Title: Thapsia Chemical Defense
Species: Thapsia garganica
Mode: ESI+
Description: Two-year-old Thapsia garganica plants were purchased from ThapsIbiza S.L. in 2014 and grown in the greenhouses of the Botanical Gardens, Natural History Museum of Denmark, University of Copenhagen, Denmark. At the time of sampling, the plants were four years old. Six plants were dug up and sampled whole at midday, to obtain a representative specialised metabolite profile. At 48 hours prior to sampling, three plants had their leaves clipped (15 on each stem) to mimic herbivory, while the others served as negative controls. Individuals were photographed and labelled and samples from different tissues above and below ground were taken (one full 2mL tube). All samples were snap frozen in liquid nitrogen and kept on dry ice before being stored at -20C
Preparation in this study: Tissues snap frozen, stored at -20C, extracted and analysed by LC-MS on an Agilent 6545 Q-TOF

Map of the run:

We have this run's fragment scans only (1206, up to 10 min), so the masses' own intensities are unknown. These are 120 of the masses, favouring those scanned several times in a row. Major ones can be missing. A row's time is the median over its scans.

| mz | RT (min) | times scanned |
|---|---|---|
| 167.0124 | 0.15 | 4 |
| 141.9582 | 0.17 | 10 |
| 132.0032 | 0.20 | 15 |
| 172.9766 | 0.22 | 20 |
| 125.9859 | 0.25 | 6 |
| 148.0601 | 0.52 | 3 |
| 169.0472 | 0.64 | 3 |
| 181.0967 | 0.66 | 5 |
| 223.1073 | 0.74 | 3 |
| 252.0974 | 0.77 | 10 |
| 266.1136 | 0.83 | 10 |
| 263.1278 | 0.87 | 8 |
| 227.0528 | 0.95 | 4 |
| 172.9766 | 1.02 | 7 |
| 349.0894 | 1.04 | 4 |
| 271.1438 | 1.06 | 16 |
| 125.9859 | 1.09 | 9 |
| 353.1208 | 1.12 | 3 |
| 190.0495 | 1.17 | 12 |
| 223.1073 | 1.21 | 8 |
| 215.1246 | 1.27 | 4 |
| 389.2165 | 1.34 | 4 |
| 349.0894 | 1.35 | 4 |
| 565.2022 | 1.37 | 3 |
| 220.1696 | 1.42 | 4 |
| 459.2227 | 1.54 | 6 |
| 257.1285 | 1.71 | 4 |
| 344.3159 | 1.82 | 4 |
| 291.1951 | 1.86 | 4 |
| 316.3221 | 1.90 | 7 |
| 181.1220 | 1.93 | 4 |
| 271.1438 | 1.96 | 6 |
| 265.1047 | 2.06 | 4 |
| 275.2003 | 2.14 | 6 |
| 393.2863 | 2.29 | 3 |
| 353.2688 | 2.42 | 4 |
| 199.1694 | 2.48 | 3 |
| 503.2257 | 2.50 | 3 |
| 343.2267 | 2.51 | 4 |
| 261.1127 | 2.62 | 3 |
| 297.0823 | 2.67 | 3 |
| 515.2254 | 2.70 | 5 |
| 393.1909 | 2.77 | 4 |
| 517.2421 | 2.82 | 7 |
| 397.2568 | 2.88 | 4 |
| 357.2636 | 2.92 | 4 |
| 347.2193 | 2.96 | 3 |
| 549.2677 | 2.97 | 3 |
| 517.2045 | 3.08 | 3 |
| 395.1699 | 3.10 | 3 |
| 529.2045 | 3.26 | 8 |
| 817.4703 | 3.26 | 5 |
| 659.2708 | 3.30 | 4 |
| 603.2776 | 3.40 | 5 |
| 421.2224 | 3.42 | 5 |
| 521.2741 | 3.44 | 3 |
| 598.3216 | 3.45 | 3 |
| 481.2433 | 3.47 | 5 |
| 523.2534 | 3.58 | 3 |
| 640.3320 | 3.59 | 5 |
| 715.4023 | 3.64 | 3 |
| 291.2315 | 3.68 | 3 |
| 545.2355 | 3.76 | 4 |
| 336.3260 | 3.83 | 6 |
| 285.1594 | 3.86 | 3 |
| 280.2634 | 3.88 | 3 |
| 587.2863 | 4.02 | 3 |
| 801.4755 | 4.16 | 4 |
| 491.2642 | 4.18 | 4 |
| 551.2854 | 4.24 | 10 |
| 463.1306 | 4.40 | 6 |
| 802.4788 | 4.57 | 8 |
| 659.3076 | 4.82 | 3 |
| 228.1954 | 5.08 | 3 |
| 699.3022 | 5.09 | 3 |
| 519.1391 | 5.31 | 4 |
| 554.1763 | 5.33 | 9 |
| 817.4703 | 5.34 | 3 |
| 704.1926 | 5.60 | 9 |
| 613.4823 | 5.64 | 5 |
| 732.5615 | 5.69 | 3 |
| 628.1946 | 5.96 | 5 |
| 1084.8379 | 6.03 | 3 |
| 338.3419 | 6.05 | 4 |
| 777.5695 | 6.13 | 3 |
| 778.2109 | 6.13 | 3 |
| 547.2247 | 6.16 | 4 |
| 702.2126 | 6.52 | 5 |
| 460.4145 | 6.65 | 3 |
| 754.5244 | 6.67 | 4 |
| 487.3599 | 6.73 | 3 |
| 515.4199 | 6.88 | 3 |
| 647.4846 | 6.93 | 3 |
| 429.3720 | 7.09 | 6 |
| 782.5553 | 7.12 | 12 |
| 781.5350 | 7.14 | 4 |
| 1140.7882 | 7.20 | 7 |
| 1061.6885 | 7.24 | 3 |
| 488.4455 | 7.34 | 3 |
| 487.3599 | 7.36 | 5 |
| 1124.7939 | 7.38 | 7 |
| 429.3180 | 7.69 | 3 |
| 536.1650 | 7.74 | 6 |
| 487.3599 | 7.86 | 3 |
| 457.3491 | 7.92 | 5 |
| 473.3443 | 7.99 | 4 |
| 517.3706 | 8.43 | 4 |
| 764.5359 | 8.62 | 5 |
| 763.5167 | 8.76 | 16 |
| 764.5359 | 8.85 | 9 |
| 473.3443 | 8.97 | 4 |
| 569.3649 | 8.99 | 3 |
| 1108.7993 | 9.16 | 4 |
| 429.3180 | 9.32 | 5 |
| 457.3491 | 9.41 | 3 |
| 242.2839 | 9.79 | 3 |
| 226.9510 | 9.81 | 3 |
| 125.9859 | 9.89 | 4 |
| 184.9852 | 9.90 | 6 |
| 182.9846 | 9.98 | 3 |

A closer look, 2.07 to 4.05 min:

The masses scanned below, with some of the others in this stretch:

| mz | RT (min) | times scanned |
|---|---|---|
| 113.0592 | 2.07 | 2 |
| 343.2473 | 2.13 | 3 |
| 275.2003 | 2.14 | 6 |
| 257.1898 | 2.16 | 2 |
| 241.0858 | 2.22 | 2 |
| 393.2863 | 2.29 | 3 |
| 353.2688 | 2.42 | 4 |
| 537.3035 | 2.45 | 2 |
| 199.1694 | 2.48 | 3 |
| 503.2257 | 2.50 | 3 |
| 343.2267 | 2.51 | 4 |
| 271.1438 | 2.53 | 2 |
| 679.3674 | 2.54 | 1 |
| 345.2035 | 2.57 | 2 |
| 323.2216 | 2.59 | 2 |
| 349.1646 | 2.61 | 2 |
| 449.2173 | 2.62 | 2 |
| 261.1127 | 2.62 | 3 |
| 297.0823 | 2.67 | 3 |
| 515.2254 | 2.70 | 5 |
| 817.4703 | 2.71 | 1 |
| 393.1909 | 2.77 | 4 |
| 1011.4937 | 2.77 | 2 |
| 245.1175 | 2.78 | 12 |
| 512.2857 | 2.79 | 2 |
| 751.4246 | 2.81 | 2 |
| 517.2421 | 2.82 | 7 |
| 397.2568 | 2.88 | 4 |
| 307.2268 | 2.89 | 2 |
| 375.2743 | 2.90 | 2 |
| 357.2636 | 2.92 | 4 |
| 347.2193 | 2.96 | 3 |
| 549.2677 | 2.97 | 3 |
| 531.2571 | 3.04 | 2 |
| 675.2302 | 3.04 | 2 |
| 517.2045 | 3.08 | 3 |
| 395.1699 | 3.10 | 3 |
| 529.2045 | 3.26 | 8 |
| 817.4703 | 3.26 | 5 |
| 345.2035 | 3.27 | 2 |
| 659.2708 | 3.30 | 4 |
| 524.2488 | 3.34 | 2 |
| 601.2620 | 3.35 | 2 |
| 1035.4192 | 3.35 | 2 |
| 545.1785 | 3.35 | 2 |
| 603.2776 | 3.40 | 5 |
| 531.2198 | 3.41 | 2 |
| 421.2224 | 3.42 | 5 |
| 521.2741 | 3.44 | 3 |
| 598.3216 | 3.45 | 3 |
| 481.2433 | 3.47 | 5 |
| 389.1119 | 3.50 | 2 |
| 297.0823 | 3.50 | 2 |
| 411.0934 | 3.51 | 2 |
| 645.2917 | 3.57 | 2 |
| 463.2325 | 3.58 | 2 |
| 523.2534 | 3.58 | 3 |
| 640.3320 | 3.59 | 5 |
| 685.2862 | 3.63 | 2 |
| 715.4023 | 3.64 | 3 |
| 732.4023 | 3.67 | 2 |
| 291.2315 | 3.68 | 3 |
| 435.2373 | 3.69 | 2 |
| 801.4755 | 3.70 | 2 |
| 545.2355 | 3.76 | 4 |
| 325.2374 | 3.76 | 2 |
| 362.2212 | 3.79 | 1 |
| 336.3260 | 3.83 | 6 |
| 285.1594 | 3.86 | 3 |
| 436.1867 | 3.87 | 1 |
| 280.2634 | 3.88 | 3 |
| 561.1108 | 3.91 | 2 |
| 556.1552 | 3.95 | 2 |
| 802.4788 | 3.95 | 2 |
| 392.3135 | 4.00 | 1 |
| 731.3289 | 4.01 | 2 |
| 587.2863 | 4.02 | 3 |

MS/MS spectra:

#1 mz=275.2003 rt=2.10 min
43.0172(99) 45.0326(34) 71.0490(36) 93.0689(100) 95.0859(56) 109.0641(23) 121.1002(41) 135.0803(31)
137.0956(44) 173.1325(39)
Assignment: C18H27O2+; most likely C18H26O2 as [M+H]+. No structure assigned.
Chance of each structure for C18H26O2 [M+H]+: 0.15 CC(=O)C=CC=C(C)C=CC12OC1(C)CCCC2(C)C; 0.05 CC(=O)CCC=C(C)C=CC1=C(C)C(=O)CCC1(C)C; 0.80 something else
Peaks: 43.0172 = C2H3O+; 45.0326 = C2H5O+; 71.0490 = C4H7O+; 93.0689 = C7H9+; 95.0859 = C7H11+; 109.0641 = C7H9O+; 121.1002 = C9H13+; 135.0803 = C9H11O+; 137.0956 = C9H13O+; 173.1325 = C13H17+

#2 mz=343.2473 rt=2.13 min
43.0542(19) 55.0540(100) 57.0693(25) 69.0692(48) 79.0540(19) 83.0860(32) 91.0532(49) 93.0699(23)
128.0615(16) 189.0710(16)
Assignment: Tentative composition C19H35O5+.
Peaks: 43.0542 = C3H7+; 55.0540 = C4H7+; 57.0693 = C4H9+; 69.0692 = C5H9+; 79.0540 = C6H7+; 83.0860 = C6H11+; 91.0532 = C7H7+; 93.0699 = C7H9+; 128.0615 = C10H8+•

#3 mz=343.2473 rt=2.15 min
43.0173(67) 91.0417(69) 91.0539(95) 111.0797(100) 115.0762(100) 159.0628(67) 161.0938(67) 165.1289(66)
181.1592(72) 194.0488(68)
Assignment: Tentative composition C19H35O5+. This scan alone may not settle the call.

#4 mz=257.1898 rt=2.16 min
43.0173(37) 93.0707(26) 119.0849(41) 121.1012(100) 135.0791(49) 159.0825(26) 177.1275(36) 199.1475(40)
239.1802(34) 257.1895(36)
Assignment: Appears at about the same time as scan 1, and the two masses fit one molecule, C18H26O2, as [M+H]+ there and [M+H-H2O]+ here. The ion is then C18H25O+.
Peaks: 43.0173 = C2H3O+; 93.0707 = C7H9+; 119.0849 = C9H11+; 121.1012 = C9H13+; 135.0791 = C9H11O+; 177.1275 = C12H17O+ loss of C6H8; 199.1475 = C15H19+ loss of C3H6O; 239.1802 = C18H23+ loss of H2O; 257.1895 = precursor

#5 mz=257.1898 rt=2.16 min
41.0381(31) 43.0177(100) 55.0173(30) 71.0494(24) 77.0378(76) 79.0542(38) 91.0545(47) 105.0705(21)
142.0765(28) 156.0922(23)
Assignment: Appears at about the same time as scan 1, and together they fit one molecule, C18H26O2, as [M+H]+ there and [M+H-H2O]+ here. The ion is then C18H25O+.
Peaks: 41.0381 = C3H5+; 43.0177 = C2H3O+; 55.0173 = C3H3O+; 71.0494 = C4H7O+; 77.0378 = C6H5+; 79.0542 = C6H7+; 91.0545 = C7H7+; 105.0705 = C8H9+; 142.0765 = C11H10+•; 156.0922 = C12H12+•

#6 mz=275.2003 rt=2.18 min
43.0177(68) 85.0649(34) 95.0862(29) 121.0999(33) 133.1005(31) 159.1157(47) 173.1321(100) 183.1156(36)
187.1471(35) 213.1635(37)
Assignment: Composition C18H27O2+; not identified further.
Peaks: 43.0177 = C2H3O+; 85.0649 = C5H9O+; 95.0862 = C7H11+; 121.0999 = C9H13+; 133.1005 = C10H13+; 159.1157 = C12H15+; 173.1321 = C13H17+; 187.1471 = C14H19+ loss of C4H8O2; 213.1635 = C16H21+ loss of C2H6O2

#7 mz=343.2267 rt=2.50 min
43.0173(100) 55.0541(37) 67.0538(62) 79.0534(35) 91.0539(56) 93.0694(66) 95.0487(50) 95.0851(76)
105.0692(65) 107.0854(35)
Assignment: Composition C22H31O3+; not identified further.
Peaks: 43.0173 = C2H3O+; 55.0541 = C4H7+; 67.0538 = C5H7+; 79.0534 = C6H7+; 91.0539 = C7H7+; 93.0694 = C7H9+; 95.0487 = C6H7O+; 95.0851 = C7H11+; 105.0692 = C8H9+; 107.0854 = C8H11+

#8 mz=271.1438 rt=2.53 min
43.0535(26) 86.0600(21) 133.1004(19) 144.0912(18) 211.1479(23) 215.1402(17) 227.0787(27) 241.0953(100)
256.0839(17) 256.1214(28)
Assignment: Tentative composition C16H19N2O2+.
Peaks: 43.0535 = C3H7+; 86.0600 = C4H8NO+; 133.1004 = C10H13+; 241.0953 = C14H13N2O2+ loss of C2H6; 256.1214 = C15H16N2O2+•

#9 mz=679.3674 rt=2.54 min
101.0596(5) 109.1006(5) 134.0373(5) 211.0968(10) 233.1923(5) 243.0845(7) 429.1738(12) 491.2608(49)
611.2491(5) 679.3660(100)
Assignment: By mass alone: 109.1006 C8H13+.

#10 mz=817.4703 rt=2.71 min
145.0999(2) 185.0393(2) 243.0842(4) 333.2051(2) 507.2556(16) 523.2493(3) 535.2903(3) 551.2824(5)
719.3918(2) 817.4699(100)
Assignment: Tentative composition C43H70NaO13+.
Peaks: 145.0999 = C11H13+; 719.3918 = C37H60NaO12+ loss of C6H10O; 817.4699 = precursor

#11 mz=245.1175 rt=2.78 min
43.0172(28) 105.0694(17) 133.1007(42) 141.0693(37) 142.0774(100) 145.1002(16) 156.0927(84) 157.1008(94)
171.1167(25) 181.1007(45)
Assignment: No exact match. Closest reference: Pterosin A, Cc1cc2c(c(C)c1CCO)C(=O)C(C)(CO)C2 ([M+H]+ 249.1485), shifted by -4.0313 (-H4). (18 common, 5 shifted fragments) So [M+H]+ of C15H16O3. Treat the relationship as a lead only.
Peaks: 105.0694 = C8H9+; 133.1007 = C10H13+; 141.0693 = C11H9+; 142.0774 = C11H10+•; 145.1002 = C11H13+; 156.0927 = C12H12+•; 157.1008 = C12H13+ loss of C3H4O3; 171.1167 = C13H15+ loss of C2H2O3; 181.1007 = C14H13+ loss of CH2O2 + H2O

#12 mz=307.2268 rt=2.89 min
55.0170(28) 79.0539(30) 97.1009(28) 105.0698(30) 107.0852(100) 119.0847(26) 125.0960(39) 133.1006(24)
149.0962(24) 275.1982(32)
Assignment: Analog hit: FA 18:4;O | [M+H]+ | delta +14.0157 | +CH2. 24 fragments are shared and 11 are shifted. Ion C19H31O3+, neutral C19H30O3. Likely change: one more CH2 (methylated form or homolog). The link is tentative.
Peaks: 55.0170 = C3H3O+; 79.0539 = C6H7+; 97.1009 = C7H13+; 105.0698 = C8H9+; 107.0852 = C8H11+; 119.0847 = C9H11+; 125.0960 = C8H13O+; 133.1006 = C10H13+; 149.0962 = C10H13O+; 275.1982 = C18H27O2+ loss of CH4O

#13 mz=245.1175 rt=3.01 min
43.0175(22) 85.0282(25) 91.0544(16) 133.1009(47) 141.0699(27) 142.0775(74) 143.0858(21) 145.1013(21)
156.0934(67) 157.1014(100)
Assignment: Composition C15H17O3+; not identified further. May be an in-source fragment.
Peaks: 43.0175 = C2H3O+; 85.0282 = C4H5O2+; 91.0544 = C7H7+; 133.1009 = C10H13+; 141.0699 = C11H9+; 142.0775 = C11H10+•; 143.0858 = C11H11+; 145.1013 = C11H13+; 156.0934 = C12H12+•; 157.1014 = C12H13+ loss of C3H4O3

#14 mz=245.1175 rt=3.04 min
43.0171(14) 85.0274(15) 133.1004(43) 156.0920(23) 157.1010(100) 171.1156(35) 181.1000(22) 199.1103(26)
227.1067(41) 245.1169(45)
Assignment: Composition C15H17O3+; not identified further. May be an in-source fragment.
Peaks: 43.0171 = C2H3O+; 85.0274 = C4H5O2+; 133.1004 = C10H13+; 156.0920 = C12H12+•; 157.1010 = C12H13+ loss of C3H4O3; 171.1156 = C13H15+ loss of C2H2O3; 181.1000 = C14H13+ loss of CH2O2 + H2O; 199.1103 = C14H15O+ loss of CH2O2; 227.1067 = C15H15O2+ loss of H2O; 245.1169 = precursor

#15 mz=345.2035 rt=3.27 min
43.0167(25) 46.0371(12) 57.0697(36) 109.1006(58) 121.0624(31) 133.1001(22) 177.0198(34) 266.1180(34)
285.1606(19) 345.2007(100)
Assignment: By mass alone: 109.1006 C8H13+, 57.0697 C4H9+, 43.0167 C2H3O+.

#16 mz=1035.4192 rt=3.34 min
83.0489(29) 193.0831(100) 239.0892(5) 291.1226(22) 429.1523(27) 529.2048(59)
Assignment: Composition C52H68NaO20+; not identified further.
Peaks: 83.0489 = C5H7O+; 193.0831 = C9H14NaO3+; 291.1226 = C16H19O5+

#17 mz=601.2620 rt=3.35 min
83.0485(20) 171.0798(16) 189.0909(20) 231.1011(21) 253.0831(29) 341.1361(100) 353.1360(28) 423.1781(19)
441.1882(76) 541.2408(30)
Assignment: C30H42NaO11+; most likely C30H42O11 as [M+Na]+. No structure assigned.
Peaks: 83.0485 = C5H7O+; 171.0798 = C12H11O+; 189.0909 = C12H13O2+; 231.1011 = C14H15O3+; 253.0831 = C14H14NaO3+; 423.1781 = C23H28NaO6+

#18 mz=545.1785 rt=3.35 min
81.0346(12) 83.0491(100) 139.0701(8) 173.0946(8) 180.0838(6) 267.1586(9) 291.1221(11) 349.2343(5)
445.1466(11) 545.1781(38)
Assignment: C26H34KO10+; most likely C26H34O10 as [M+K]+. No structure assigned. Class: Benzodioxoles. Another ion of the same compound would help confirm this.
Peaks: 83.0491 = C5H7O+; 173.0946 = C12H13O+; 267.1586 = C15H23O4+; 291.1221 = C16H19O5+; 545.1781 = precursor

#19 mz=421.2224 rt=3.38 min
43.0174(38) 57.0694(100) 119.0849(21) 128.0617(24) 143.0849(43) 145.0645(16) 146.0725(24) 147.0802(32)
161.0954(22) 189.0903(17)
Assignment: Composition C23H33O7+; not identified further. May be an in-source fragment.
Peaks: 43.0174 = C2H3O+; 57.0694 = C4H9+; 119.0849 = C9H11+; 128.0617 = C10H8+•; 143.0849 = C11H11+; 145.0645 = C10H9O+; 146.0725 = C10H10O+•; 147.0802 = C10H11O+; 161.0954 = C11H13O+; 189.0903 = C12H13O2+

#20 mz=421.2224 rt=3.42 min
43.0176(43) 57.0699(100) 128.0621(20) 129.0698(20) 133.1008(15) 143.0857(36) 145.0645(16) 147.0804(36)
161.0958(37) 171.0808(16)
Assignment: Composition C23H33O7+; not identified further. May be an in-source fragment.
Peaks: 43.0176 = C2H3O+; 57.0699 = C4H9+; 128.0621 = C10H8+•; 129.0698 = C10H9+; 133.1008 = C10H13+; 143.0857 = C11H11+; 145.0645 = C10H9O+; 147.0804 = C10H11O+; 161.0958 = C11H13O+; 171.0808 = C12H11O+

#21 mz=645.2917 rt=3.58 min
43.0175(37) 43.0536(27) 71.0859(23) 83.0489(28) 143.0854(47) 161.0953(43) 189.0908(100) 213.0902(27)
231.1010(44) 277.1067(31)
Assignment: [M+Na]+ of C32H46O12; a weak lead is thapsigargicin, CC=C(C)C(=O)OC1C(C)=C2C(C1OC(=O)CCCCC)C(C)(OC(C)=O)CC(OC(=O)CCC)C1(O)C2OC(=O)C1(C)O or something close to it. Another ion of the same compound would help confirm this.
Peaks: 43.0175 = C2H3O+; 43.0536 = C3H7+; 71.0859 = C5H11+; 83.0489 = C5H7O+; 143.0854 = C11H11+; 161.0953 = C11H13O+; 189.0908 = C12H13O2+; 213.0902 = C14H13O2+; 231.1010 = C14H15O3+; 277.1067 = C15H17O5+

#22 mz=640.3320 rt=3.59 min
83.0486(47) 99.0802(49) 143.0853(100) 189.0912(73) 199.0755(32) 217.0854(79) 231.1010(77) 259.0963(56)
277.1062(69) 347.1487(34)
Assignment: Comes out with scan 21, and the two masses fit one molecule, C32H46O12, as [M+Na]+ there and [M+NH4]+ here. The ion is then C32H50NO12+.
Chance of each structure for C32H46O12 [M+NH4]+: 0.43 thapsigargicin, CC=C(C)C(=O)OC1C(C)=C2C(C1OC(=O)CCCCC)C(C)(OC(C)=O)CC(OC(=O)CCC)C1(O)C2OC(=O)C1(C)O; 0.07 CC=C(C)C(=O)OC1C(C)=C2C(C1OC(=O)CCCC)C(C)(OC(C)=O)CC(OC(=O)C(C)CC)C1(O)C2OC(=O)C1(C)O; 0.50 something else
Peaks: 83.0486 = C5H7O+; 99.0802 = C6H11O+; 143.0853 = C11H11+; 189.0912 = C12H13O2+; 199.0755 = C13H11O2+; 217.0854 = C13H13O3+; 231.1010 = C14H15O3+; 259.0963 = C15H15O4+; 277.1062 = C15H17O5+; 347.1487 = C19H23O6+

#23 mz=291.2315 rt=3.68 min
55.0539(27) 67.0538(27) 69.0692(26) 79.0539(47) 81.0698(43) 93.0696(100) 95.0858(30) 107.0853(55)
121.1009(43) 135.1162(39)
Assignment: Composition C19H31O2+; not identified further.
Peaks: 55.0539 = C4H7+; 67.0538 = C5H7+; 69.0692 = C5H9+; 79.0539 = C6H7+; 81.0698 = C6H9+; 93.0696 = C7H9+; 95.0858 = C7H11+; 107.0853 = C8H11+; 121.1009 = C9H13+; 135.1162 = C10H15+

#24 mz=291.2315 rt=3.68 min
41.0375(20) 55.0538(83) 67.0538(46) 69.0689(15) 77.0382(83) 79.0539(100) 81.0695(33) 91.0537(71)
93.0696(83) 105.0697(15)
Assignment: C19H31O2+; most likely C19H30O2 as [M+H]+. No structure assigned.
Peaks: 41.0375 = C3H5+; 55.0538 = C4H7+; 67.0538 = C5H7+; 69.0689 = C5H9+; 77.0382 = C6H5+; 79.0539 = C6H7+; 81.0695 = C6H9+; 91.0537 = C7H7+; 93.0696 = C7H9+; 105.0697 = C8H9+

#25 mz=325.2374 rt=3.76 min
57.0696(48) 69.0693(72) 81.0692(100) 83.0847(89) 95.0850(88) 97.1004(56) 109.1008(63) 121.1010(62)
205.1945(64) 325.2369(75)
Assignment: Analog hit: MG 16:1 | [M+H-H2O]+ | delta +13.9793 | +O -H2. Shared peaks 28, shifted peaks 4. Ion formula C19H33O4+. Likely change: CH2 oxidized to a carbonyl. The formula is firmer than the structure.
Peaks: 57.0696 = C4H9+; 69.0693 = C5H9+; 81.0692 = C6H9+; 83.0847 = C6H11+; 95.0850 = C7H11+; 97.1004 = C7H13+; 109.1008 = C8H13+; 121.1010 = C9H13+; 325.2369 = precursor

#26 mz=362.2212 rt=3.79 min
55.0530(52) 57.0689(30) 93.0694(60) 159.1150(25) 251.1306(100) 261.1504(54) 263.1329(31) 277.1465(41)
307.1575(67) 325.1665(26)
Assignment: By mass alone: 93.0694 C7H9+, 57.0689 C4H9+, 55.0530 C4H7+.

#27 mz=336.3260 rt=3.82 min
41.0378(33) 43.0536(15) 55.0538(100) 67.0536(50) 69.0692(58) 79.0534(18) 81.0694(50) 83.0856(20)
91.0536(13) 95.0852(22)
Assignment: Composition C22H42NO+; not identified further.
Peaks: 41.0378 = C3H5+; 43.0536 = C3H7+; 55.0538 = C4H7+; 67.0536 = C5H7+; 69.0692 = C5H9+; 79.0534 = C6H7+; 81.0694 = C6H9+; 83.0856 = C6H11+; 91.0536 = C7H7+; 95.0852 = C7H11+

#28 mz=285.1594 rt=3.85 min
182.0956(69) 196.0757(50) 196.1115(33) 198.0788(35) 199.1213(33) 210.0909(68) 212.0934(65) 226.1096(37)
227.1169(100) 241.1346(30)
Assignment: C17H21N2O2+; most likely C17H20N2O2 as [M+H]+. No structure assigned.
Peaks: 182.0956 = C13H12N+; 196.0757 = C13H10NO+ loss of C4H11NO; 196.1115 = C14H14N+ loss of C3H7NO2; 198.0788 = C12H10N2O+•; 199.1213 = C13H15N2+ loss of C4H6O2; 210.0909 = C14H12NO+ loss of C3H9NO; 212.0934 = C13H12N2O+•; 226.1096 = C14H14N2O+•; 227.1169 = C14H15N2O+ loss of C3H6O; 241.1346 = C15H17N2O+ loss of C2H4O

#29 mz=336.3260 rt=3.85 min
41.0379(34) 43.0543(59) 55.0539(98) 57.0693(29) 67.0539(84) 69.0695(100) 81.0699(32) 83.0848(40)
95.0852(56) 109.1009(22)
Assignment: C22H42NO+; most likely C22H41NO as [M+H]+. No structure assigned.
Peaks: 41.0379 = C3H5+; 43.0543 = C3H7+; 55.0539 = C4H7+; 57.0693 = C4H9+; 67.0539 = C5H7+; 69.0695 = C5H9+; 81.0699 = C6H9+; 83.0848 = C6H11+; 95.0852 = C7H11+; 109.1009 = C8H13+

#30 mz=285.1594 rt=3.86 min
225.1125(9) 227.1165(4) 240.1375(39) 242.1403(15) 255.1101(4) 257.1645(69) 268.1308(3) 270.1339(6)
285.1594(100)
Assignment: C17H21N2O2+; most likely C17H20N2O2 as [M+H]+. No structure assigned.
Peaks: 225.1125 = C15H15NO+•; 227.1165 = C14H15N2O+ loss of C3H6O; 240.1375 = C16H18NO+ loss of CH3NO; 242.1403 = C15H18N2O+•; 257.1645 = C16H21N2O+ loss of CO; 268.1308 = C17H18NO2+ loss of NH3; 285.1594 = precursor

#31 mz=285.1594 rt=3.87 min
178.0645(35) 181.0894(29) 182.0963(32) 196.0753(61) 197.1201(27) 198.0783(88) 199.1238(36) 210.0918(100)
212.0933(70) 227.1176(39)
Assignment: C17H21N2O2+; most likely C17H20N2O2 as [M+H]+. No structure assigned.
Chance of each structure for C17H20N2O2 [M+H]+: 0.31 COC(=O)C1CC2c3cccc4[nH]cc(c34)CC2N(C)C1; 0.03 COc1ccc2c3ccnc(C)c3n(CCC(C)O)c2c1 (in silico); 0.66 something else
Peaks: 181.0894 = C13H11N+•; 182.0963 = C13H12N+; 196.0753 = C13H10NO+ loss of C4H11NO; 197.1201 = C14H15N+•; 198.0783 = C12H10N2O+•; 199.1238 = C13H15N2+ loss of C4H6O2; 210.0918 = C14H12NO+ loss of C3H9NO; 212.0933 = C13H12N2O+•; 227.1176 = C14H15N2O+ loss of C3H6O

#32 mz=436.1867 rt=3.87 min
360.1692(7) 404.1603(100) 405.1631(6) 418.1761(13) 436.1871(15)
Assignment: Tentative composition C24H26N3O5+.
Peaks: 360.1692 = C22H22N3O2+ loss of C2H4O3; 404.1603 = C23H22N3O4+ loss of CH4O; 418.1761 = C24H24N3O4+ loss of H2O; 436.1871 = precursor

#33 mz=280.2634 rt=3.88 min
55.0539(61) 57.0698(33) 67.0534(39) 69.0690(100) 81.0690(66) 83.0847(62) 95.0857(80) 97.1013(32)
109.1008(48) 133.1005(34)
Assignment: Composition C18H34NO+; not identified further.
Peaks: 55.0539 = C4H7+; 57.0698 = C4H9+; 67.0534 = C5H7+; 69.0690 = C5H9+; 81.0690 = C6H9+; 83.0847 = C6H11+; 95.0857 = C7H11+; 97.1013 = C7H13+; 109.1008 = C8H13+; 133.1005 = C10H13+

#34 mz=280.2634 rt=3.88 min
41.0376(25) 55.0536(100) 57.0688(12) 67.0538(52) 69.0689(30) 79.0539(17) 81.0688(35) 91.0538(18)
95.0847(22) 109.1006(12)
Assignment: Composition C18H34NO+; not identified further.
Peaks: 41.0376 = C3H5+; 55.0536 = C4H7+; 57.0688 = C4H9+; 67.0538 = C5H7+; 69.0689 = C5H9+; 79.0539 = C6H7+; 81.0688 = C6H9+; 91.0538 = C7H7+; 95.0847 = C7H11+; 109.1006 = C8H13+

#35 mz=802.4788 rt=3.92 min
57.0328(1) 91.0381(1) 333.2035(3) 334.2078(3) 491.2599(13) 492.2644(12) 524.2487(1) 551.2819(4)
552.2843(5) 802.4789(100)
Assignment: By mass alone: 91.0381 C3H7O3+, 57.0328 C3H5O+.

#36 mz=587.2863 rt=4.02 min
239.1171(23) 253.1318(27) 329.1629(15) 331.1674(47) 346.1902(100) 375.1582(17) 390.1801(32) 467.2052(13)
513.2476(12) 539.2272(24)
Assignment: C33H39N4O6+; most likely C33H38N4O6 as [M+H]+. No structure assigned.
Chance of each structure for C33H38N4O6 [M+H]+: 0.07 CCC1=C(C)C(=Cc2[nH]c(C=C3N=C(C=C4NC(=O)C(C)=C4CC)C(C)=C3CCC(=O)O)c(CCC(=O)O)c2C)NC1=O; 0.05 CCC1=C(C)C(=O)NC1=CC1=NC(=Cc2[nH]c(C=C3NC(=O)C(C)=C3CC)c(C)c2CCC(=O)O)C(CCC(=O)O)=C1C; 0.88 something else
Peaks: 239.1171 = C15H15N2O+; 253.1318 = C16H17N2O+; 329.1629 = C22H21N2O+; 331.1674 = C23H23O2+; 346.1902 = C22H24N3O+; 375.1582 = C24H23O4+; 390.1801 = C23H24N3O3+; 467.2052 = C28H27N4O3+; 513.2476 = C30H33N4O4+ loss of C3H6O2; 539.2272 = C31H31N4O5+

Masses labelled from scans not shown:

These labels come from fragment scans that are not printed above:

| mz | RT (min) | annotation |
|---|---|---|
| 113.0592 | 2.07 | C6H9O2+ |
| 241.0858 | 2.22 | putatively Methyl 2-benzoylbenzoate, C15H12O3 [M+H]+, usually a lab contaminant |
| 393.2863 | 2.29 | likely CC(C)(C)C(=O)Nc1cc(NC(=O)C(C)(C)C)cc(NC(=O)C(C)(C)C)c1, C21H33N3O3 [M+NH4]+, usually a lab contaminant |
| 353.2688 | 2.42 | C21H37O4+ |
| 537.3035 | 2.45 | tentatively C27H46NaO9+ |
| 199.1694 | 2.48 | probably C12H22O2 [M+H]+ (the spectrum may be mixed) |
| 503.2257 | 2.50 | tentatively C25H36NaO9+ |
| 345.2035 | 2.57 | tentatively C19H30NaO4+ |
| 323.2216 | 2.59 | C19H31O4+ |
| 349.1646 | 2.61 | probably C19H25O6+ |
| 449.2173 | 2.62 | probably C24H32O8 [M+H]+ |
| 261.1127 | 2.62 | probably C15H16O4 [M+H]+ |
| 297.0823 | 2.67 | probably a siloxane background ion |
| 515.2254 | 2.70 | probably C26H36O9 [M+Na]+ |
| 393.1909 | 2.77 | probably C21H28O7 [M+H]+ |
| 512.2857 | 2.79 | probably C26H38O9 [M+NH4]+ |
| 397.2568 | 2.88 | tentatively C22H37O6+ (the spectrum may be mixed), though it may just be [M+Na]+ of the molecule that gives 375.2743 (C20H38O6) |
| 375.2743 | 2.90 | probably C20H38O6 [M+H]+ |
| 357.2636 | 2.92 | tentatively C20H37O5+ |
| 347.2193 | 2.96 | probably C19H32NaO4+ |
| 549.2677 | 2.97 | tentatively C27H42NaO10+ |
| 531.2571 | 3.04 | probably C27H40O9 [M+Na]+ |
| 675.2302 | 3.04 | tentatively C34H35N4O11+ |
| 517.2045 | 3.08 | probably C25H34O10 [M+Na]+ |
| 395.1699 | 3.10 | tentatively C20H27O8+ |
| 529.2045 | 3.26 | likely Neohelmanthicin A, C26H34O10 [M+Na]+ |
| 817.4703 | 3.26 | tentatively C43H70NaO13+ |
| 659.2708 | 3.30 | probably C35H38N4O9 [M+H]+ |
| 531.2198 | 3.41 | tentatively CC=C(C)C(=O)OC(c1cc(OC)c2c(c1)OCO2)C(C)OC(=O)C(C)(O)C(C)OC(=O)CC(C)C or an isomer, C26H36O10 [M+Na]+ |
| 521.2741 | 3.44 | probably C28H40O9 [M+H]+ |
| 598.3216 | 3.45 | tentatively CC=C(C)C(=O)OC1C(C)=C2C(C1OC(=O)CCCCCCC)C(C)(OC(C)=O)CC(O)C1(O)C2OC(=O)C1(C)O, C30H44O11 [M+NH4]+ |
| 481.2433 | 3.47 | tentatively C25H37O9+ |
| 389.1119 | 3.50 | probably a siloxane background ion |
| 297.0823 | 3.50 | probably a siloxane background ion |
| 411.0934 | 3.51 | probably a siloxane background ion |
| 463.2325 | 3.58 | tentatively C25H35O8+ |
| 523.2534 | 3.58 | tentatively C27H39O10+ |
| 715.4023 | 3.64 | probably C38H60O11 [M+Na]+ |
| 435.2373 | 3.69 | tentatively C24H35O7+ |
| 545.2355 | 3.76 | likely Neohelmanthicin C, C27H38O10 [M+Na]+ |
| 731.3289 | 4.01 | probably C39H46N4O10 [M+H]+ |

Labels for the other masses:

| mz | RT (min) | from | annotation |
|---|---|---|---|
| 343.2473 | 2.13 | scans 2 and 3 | tentatively C19H35O5+ |
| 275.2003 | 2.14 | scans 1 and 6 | probably C18H26O2 [M+H]+ |
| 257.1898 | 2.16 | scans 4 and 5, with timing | probably [M+H-H2O]+ of the molecule that gives 275.2003 (C18H26O2) |
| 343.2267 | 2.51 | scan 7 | C22H31O3+ |
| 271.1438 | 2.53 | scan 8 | tentatively C16H19N2O2+ |
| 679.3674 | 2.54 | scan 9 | unassigned |
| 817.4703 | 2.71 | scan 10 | tentatively C43H70NaO13+ |
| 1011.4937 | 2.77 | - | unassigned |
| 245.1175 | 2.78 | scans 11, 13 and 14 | probably C15H16O3 [M+H]+ |
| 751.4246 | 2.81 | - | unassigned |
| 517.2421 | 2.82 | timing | probably [M+Na]+ of the molecule that gives 512.2857 (C26H38O9) |
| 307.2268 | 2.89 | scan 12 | probably C19H30O3 [M+H]+ |
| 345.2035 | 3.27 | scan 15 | unassigned |
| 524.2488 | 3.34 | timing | probably [M+NH4]+ of the molecule that gives 529.2045 (likely Neohelmanthicin A) |
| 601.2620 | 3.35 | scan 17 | probably C30H42O11 [M+Na]+ |
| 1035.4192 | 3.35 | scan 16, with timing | probably [2M+Na]+ of the molecule that gives 545.1785 (C26H34O10) |
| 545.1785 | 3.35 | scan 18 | probably C26H34O10 [M+K]+ |
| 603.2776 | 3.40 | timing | probably [M+Na]+ of the molecule that gives 598.3216 (C30H44O11) |
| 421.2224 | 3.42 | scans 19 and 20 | C23H33O7+ |
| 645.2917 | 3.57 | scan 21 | tentatively thapsigargicin or an isomer, C32H46O12 [M+Na]+ |
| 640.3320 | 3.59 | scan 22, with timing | probably [M+NH4]+ of the molecule that gives 645.2917 (tentatively thapsigargicin or an isomer) |
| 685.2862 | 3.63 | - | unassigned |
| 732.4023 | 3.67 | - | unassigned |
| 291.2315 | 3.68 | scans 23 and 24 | probably C19H30O2 [M+H]+ |
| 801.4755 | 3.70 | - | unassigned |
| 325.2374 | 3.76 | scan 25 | C19H33O4+ |
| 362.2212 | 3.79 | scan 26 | unassigned |
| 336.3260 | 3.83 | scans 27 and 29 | probably C22H41NO [M+H]+ |
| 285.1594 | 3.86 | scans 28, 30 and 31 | probably C17H20N2O2 [M+H]+ |
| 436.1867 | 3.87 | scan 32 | tentatively C24H26N3O5+ |
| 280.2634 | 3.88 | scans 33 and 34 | C18H34NO+ |
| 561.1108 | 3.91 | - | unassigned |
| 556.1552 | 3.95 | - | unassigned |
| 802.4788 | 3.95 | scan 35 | unassigned |
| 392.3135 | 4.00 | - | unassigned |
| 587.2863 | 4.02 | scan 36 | probably C33H38N4O6 [M+H]+ |

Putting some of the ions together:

- At 2.14 min, 2 masses probably come from one molecule, C18H26O2: 275.2003 [M+H]+ and 257.1898 [M+H-H2O]+.
- At 2.79 min, 2 masses probably come from one molecule, C26H38O9: 512.2857 [M+NH4]+ and 517.2421 [M+Na]+.
- At 3.26 min, 2 masses probably come from one molecule, likely Neohelmanthicin A (C26H34O10): 529.2045 [M+Na]+ and 524.2488 [M+NH4]+.
- At 3.35 min, 2 masses probably come from one molecule, C26H34O10: 545.1785 [M+K]+ and 1035.4192 [2M+Na]+.
- At 3.45 min, 2 masses probably come from one molecule, tentatively CC=C(C)C(=O)OC1C(C)=C2C(C1OC(=O)CCCCCCC)C(C)(OC(C)=O)CC(O)C1(O)C2OC(=O)C1(C)O (C30H44O11): 598.3216 [M+NH4]+ and 603.2776 [M+Na]+.
- At 3.57 min, 2 masses probably come from one molecule, tentatively thapsigargicin or an isomer (C32H46O12): 645.2917 [M+Na]+ and 640.3320 [M+NH4]+.